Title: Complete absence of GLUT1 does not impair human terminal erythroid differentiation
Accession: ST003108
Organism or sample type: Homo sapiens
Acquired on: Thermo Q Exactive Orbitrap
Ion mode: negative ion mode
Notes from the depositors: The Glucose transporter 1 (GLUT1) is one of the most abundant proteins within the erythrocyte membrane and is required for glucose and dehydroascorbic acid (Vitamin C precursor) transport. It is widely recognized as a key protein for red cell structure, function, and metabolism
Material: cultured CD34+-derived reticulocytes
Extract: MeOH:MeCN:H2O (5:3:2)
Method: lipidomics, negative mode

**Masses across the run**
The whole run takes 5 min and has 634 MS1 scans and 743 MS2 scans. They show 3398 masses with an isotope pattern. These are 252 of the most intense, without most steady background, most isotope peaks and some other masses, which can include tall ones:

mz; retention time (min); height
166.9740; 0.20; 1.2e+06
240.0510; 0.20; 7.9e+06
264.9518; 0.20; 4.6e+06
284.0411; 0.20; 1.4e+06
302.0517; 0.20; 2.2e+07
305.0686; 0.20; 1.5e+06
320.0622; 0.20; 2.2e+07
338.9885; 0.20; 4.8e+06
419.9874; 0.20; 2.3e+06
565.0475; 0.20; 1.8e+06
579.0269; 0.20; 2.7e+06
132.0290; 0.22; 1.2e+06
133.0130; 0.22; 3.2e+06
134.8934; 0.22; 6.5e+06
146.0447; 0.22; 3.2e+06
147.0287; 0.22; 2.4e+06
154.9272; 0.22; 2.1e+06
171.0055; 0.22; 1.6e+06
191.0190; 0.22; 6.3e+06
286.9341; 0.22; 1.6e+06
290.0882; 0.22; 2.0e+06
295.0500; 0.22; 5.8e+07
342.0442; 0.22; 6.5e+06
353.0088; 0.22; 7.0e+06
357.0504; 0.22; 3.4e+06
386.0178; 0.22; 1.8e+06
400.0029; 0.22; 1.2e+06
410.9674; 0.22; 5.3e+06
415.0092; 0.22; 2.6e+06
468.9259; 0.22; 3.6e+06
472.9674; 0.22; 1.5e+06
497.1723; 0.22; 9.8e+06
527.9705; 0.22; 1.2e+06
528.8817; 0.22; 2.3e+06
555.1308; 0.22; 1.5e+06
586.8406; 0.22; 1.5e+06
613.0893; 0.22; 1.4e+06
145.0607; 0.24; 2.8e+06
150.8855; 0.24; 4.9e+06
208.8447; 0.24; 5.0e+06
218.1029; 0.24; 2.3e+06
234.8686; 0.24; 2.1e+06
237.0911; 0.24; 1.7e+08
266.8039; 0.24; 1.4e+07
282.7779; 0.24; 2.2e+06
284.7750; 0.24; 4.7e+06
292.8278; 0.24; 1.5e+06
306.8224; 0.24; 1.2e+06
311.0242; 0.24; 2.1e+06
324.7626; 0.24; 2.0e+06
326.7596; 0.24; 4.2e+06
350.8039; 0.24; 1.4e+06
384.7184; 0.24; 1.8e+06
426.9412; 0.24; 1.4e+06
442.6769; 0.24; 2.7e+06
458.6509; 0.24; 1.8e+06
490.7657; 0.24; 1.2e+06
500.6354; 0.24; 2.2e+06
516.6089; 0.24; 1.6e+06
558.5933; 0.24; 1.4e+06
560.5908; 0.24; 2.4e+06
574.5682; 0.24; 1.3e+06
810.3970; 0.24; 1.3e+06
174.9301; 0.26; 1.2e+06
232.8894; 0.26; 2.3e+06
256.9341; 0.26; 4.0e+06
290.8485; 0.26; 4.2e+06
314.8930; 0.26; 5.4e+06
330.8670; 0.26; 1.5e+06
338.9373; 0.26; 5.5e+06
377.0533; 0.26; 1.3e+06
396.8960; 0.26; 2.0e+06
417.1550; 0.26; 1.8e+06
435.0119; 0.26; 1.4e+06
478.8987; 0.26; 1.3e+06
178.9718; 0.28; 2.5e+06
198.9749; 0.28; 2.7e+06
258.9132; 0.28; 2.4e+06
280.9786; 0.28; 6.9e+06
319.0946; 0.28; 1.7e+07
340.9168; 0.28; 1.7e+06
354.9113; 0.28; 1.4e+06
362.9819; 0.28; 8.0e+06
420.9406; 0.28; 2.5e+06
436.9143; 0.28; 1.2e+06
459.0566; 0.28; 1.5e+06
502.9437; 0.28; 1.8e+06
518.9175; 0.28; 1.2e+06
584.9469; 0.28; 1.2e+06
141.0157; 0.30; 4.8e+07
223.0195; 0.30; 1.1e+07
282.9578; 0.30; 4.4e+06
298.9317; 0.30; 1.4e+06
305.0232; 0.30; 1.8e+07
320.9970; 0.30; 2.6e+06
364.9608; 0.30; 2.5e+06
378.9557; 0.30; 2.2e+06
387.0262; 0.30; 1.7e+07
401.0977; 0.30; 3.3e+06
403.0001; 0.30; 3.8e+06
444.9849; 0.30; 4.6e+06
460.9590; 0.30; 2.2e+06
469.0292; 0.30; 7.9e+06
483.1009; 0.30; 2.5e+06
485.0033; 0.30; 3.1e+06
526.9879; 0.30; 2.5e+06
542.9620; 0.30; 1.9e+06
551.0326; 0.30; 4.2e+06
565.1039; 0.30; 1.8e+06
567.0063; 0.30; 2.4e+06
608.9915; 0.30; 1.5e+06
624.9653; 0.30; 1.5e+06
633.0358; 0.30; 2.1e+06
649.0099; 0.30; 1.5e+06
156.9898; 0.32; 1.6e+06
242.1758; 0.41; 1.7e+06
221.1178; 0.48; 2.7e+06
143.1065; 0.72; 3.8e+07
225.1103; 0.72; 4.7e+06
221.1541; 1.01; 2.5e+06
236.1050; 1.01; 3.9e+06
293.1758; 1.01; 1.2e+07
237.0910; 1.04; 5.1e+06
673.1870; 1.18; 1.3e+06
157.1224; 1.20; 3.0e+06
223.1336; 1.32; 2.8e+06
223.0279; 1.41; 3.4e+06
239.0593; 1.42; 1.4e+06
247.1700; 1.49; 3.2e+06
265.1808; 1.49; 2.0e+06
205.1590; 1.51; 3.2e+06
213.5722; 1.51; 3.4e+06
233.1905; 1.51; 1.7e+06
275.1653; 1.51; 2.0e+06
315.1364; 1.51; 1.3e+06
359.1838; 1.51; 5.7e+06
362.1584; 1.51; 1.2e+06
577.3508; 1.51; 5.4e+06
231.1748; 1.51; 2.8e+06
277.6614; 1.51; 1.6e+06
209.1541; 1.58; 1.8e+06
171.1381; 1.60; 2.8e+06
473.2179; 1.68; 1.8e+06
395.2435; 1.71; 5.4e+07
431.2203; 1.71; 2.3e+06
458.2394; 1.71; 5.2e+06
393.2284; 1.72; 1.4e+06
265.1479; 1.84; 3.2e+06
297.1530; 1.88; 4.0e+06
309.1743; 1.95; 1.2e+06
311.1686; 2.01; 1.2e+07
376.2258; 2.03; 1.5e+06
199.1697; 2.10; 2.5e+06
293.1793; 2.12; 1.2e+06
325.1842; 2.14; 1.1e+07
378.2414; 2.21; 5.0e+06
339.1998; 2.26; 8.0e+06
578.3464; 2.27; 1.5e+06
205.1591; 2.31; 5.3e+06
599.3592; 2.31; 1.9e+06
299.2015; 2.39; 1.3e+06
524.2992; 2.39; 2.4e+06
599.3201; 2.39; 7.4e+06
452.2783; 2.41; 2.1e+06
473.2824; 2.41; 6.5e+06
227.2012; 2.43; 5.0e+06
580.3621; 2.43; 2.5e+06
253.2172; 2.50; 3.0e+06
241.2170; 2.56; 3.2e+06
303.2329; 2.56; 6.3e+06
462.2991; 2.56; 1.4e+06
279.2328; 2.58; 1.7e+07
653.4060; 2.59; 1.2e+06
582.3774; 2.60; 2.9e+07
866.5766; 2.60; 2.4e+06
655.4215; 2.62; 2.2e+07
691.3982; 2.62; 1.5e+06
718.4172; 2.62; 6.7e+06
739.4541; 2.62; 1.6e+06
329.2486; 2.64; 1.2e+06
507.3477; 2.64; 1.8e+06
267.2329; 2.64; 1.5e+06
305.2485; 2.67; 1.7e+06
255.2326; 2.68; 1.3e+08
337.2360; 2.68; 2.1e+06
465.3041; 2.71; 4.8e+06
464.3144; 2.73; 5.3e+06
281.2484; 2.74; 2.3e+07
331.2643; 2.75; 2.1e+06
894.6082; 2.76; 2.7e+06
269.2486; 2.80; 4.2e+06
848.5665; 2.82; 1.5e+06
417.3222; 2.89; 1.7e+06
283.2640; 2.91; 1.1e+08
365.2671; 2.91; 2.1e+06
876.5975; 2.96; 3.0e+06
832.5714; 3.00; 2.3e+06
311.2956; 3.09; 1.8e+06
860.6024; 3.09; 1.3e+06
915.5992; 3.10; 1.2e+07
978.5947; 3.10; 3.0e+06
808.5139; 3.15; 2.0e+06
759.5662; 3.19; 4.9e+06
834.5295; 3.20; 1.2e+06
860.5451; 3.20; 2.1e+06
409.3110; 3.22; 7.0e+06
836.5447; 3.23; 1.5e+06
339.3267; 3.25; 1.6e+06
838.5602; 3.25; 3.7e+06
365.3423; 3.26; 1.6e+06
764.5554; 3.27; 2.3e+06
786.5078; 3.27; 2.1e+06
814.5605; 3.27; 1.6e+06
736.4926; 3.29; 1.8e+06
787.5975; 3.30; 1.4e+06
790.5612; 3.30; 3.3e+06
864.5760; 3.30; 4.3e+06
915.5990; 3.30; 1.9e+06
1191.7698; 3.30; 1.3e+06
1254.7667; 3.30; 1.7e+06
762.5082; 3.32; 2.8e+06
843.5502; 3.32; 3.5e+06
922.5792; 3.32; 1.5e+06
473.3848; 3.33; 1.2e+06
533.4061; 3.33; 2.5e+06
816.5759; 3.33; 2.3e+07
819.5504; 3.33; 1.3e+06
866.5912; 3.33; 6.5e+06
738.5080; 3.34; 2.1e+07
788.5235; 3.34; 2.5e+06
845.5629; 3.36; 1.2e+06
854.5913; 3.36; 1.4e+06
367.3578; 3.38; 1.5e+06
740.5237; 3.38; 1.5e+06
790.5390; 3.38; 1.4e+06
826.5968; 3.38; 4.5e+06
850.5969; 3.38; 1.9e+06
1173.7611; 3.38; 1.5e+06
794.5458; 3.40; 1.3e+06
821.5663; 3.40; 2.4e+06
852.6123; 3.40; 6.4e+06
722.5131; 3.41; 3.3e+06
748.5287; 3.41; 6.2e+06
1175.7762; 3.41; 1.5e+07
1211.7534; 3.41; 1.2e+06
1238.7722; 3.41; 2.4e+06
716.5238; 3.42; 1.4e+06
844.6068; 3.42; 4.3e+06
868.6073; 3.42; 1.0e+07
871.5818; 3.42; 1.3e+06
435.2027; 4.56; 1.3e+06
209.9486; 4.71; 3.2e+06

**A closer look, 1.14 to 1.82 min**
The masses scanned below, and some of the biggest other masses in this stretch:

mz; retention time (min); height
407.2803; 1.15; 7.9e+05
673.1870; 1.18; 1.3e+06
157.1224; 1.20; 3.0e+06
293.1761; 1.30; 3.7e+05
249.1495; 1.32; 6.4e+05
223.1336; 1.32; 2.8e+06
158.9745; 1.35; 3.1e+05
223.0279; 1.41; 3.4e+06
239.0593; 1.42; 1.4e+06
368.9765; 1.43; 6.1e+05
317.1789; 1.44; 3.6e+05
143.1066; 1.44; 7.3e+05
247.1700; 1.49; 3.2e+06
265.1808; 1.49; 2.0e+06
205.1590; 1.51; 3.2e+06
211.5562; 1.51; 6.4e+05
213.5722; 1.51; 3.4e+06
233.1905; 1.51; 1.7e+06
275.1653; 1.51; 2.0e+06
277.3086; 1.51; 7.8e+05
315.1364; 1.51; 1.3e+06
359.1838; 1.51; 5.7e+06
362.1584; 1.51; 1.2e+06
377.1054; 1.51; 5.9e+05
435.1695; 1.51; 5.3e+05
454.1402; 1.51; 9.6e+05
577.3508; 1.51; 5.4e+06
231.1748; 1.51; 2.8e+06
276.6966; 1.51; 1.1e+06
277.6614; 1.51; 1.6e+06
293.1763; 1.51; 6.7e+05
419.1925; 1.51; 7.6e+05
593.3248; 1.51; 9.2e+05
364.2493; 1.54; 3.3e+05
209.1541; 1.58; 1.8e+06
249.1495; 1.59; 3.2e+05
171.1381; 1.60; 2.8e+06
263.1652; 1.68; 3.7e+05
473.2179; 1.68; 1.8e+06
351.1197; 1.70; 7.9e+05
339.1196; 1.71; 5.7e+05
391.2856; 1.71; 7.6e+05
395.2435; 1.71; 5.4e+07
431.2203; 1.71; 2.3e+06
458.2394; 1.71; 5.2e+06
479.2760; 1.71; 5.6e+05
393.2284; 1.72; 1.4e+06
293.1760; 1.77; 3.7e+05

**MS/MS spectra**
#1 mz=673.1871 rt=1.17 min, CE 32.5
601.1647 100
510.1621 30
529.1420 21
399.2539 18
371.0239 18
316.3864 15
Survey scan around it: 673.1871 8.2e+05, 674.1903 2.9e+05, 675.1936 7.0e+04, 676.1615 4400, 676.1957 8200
Formula candidates: C31H33N2O15- 0.14.

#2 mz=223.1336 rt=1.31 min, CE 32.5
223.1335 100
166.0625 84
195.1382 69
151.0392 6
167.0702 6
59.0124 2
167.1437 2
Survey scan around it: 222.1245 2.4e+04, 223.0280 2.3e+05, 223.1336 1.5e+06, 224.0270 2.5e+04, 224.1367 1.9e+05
Ion C13H19O3-, likely [M-H]- of C13H20O3; structure open.
Annotated peaks:
m/z 151.0392 C8H7O3- (C5H12 lost)
m/z 166.0625 C9H10O3-•
m/z 167.0702 C9H11O3- (C4H8 lost)
m/z 195.1382 C12H19O2- (CO lost)
m/z 223.1335 precursor

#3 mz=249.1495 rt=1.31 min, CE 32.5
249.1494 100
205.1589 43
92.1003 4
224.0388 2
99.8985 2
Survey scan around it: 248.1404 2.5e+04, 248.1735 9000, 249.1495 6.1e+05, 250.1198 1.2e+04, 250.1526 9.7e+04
The ion is C15H21O3-.
Annotated peaks:
m/z 205.1589 C14H21O- (CO2 lost)
m/z 249.1494 precursor

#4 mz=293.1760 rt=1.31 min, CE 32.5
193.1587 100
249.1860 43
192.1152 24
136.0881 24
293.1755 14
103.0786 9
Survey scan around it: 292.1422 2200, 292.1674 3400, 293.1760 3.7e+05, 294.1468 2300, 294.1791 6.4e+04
The ion is C17H25O4-.
Annotated peaks:
m/z 136.0881 C9H12O-•
m/z 192.1152 C12H16O2-•
m/z 193.1587 C13H21O-
m/z 293.1755 precursor

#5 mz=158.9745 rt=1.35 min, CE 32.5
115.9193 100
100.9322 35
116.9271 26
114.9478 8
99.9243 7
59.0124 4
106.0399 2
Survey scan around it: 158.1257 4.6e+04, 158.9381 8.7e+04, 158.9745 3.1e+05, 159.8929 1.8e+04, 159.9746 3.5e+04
Likely inorganic or metal-containing ion.

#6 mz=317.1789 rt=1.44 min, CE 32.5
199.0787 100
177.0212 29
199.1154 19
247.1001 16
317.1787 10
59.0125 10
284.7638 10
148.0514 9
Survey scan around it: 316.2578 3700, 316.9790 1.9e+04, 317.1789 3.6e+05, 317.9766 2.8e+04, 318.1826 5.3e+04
Formula candidates: C16H29O4S- 0.66. Top candidate: [M-H]- of C16H30O4S. If C16H29O4S-: assigned product ions: 247.1001 C11H19O4S-, 199.1154 C11H19OS-, 199.0787 C10H15O2S-, 177.0212 C6H9O4S-.

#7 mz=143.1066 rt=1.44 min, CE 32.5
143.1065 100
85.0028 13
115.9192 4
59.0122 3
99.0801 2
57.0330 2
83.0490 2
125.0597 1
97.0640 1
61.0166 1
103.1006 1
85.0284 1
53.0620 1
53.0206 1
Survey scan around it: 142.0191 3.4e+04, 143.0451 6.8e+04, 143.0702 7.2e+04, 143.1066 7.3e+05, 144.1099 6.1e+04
Neutral losses: C2H6O to 97.0640.

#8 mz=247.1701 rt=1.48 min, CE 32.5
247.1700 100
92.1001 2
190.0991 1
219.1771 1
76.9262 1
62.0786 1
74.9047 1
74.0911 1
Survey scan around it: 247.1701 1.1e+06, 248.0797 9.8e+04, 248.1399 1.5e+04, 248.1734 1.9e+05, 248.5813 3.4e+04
Ion formula probably C16H23O2-.

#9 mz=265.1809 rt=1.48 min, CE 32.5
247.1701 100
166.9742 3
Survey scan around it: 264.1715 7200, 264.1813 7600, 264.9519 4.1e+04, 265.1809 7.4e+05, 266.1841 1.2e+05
Ion C16H25O3-, likely [M-H]- of C16H26O3; structure open.

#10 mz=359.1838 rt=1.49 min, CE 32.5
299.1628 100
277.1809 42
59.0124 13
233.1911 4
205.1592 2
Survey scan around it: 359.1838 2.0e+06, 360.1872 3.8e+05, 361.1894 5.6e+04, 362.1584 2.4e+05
Ion formula probably C19H28NaO5-. This ion alone may not settle the call.
Annotated peaks:
m/z 299.1628 C19H23O3-

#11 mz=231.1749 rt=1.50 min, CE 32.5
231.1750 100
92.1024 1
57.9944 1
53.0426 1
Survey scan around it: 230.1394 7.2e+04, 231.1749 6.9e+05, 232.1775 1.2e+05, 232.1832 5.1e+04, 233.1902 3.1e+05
The ion is C16H23O-. May be an in-source fragment.

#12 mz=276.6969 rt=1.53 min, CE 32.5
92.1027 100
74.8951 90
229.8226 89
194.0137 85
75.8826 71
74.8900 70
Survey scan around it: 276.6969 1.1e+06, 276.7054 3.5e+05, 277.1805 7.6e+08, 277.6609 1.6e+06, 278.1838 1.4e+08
Likely inorganic or metal-containing ion. The spectrum may be mixed.

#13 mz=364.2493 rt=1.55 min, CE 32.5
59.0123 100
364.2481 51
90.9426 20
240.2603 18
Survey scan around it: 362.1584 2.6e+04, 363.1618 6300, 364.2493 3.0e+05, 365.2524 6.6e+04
Ion formula probably C21H34NO4-. Much of the strong signal is not assigned to this ion.

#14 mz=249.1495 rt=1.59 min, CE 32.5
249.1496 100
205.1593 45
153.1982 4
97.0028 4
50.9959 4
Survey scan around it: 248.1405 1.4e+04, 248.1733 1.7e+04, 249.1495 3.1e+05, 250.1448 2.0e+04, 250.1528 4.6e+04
The ion is C15H21O3-.
Annotated peaks:
m/z 205.1593 C14H21O- (CO2 lost)
m/z 249.1496 precursor
Chance of each structure for C15H22O3 [M-H]-:
3,5-Di-Tert-Butyl-4-Hydroxybenzoic Acid, CC(C)(C)c1cc(C(=O)O)cc(C(C)(C)C)c1O (0.11)
none of these (0.89)

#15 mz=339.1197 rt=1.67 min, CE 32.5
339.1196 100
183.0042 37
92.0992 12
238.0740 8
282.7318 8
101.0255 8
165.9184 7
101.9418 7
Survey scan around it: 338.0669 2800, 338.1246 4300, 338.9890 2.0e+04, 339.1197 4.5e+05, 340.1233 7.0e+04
Ion formula probably C15H19N2O7-. This scan alone may not settle the call.
Annotated peaks:
m/z 238.0740 C14H10N2O2-•
m/z 339.1196 precursor
Chance of each structure for C15H20N2O7 [M-H]-:
(2,4-dinitrophenyl) octyl carbonate, CCCCCCCCOC(=O)Oc1ccc([N+](=O)[O-])cc1[N+](=O)[O-] (0.16)
octyl 4-hydroxy-3,5-dinitrobenzoate, CCCCCCCCOC(=O)c1cc([N+](=O)[O-])c(O)c([N+](=O)[O-])c1 (0.03)
none of these (0.81)

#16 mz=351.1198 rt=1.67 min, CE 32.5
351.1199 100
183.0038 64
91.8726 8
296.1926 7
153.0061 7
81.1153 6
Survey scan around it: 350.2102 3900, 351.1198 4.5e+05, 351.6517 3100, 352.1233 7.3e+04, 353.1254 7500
Formula candidates: C16H19N2O7- 0.77. Top candidate: [M-H]- of C16H20N2O7.

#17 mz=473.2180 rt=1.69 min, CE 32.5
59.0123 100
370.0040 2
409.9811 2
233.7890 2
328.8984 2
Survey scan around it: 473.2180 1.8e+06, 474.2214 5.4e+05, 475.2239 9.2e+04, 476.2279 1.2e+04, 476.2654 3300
Ion formula probably C26H33O8-. Much of the strong signal is not assigned to this ion.

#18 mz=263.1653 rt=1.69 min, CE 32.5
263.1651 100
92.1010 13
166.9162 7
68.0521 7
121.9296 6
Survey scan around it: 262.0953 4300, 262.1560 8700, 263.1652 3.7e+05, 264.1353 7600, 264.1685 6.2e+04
Ion formula probably C16H23O3-. This scan alone may not settle the call.

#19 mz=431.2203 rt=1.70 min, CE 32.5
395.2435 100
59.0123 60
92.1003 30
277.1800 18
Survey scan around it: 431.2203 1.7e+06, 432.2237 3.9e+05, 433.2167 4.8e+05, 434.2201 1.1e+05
Ion formula probably C22H36ClO6-.

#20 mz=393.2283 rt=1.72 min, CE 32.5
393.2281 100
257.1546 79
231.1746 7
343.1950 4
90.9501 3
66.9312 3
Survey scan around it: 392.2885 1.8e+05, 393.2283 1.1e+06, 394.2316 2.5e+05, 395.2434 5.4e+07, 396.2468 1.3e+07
Ion formula probably C22H33O6-. This scan alone may not settle the call.

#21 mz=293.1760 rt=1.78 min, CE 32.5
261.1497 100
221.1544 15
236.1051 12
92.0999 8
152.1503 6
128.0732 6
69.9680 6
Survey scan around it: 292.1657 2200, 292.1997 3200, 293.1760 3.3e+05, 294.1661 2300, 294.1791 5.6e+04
The ion is C17H25O4-. This scan alone may not settle the call.

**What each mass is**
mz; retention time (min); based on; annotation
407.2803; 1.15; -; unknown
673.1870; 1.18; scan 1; unknown
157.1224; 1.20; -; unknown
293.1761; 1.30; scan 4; C17H25O4-
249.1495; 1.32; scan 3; C15H21O3-
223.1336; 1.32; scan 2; probably C13H20O3 [M-H]-
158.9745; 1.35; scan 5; probably an inorganic or metal-containing ion
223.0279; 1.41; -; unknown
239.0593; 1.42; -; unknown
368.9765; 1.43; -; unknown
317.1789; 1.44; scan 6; unknown
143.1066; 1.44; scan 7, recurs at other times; unknown (perhaps background, or a peak's tail)
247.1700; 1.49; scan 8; tentatively C16H23O2-
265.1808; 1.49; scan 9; probably C16H26O3 [M-H]-
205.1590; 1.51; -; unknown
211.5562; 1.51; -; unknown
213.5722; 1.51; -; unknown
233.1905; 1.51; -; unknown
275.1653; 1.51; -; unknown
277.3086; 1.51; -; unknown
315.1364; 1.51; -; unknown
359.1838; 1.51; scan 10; tentatively C19H28NaO5-
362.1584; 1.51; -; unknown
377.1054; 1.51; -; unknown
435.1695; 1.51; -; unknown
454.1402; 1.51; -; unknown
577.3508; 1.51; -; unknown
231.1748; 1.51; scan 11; probably C16H23O-
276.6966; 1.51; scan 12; probably an inorganic or metal-containing ion
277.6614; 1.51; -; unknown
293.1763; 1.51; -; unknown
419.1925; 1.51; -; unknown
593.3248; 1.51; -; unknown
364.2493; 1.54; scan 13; tentatively C21H34NO4- (the spectrum may be mixed)
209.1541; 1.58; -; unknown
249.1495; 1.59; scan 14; C15H21O3-
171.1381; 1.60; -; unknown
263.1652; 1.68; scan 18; tentatively C16H23O3-
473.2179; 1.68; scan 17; tentatively C26H33O8- (the spectrum may be mixed)
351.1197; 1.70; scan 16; unknown
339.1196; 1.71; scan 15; tentatively C15H19N2O7-
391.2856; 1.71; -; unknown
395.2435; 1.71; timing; probably [M-H]- of the molecule that gives 431.2203 (tentatively C22H36O6)
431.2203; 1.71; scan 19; tentatively C22H36ClO6-, which with 395.2435 and 458.2394 fits [M+Cl]- of C22H36O6
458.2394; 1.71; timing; probably [M+NO3]- of the molecule that gives 431.2203 (tentatively C22H36O6)
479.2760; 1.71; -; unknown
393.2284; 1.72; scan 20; tentatively C22H33O6-
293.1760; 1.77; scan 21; probably C17H25O4-

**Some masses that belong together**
- At 1.71 min, 3 masses probably come from one molecule, C22H36O6: 431.2203 [M+Cl]-, 395.2435 [M-H]- and 458.2394 [M+NO3]-.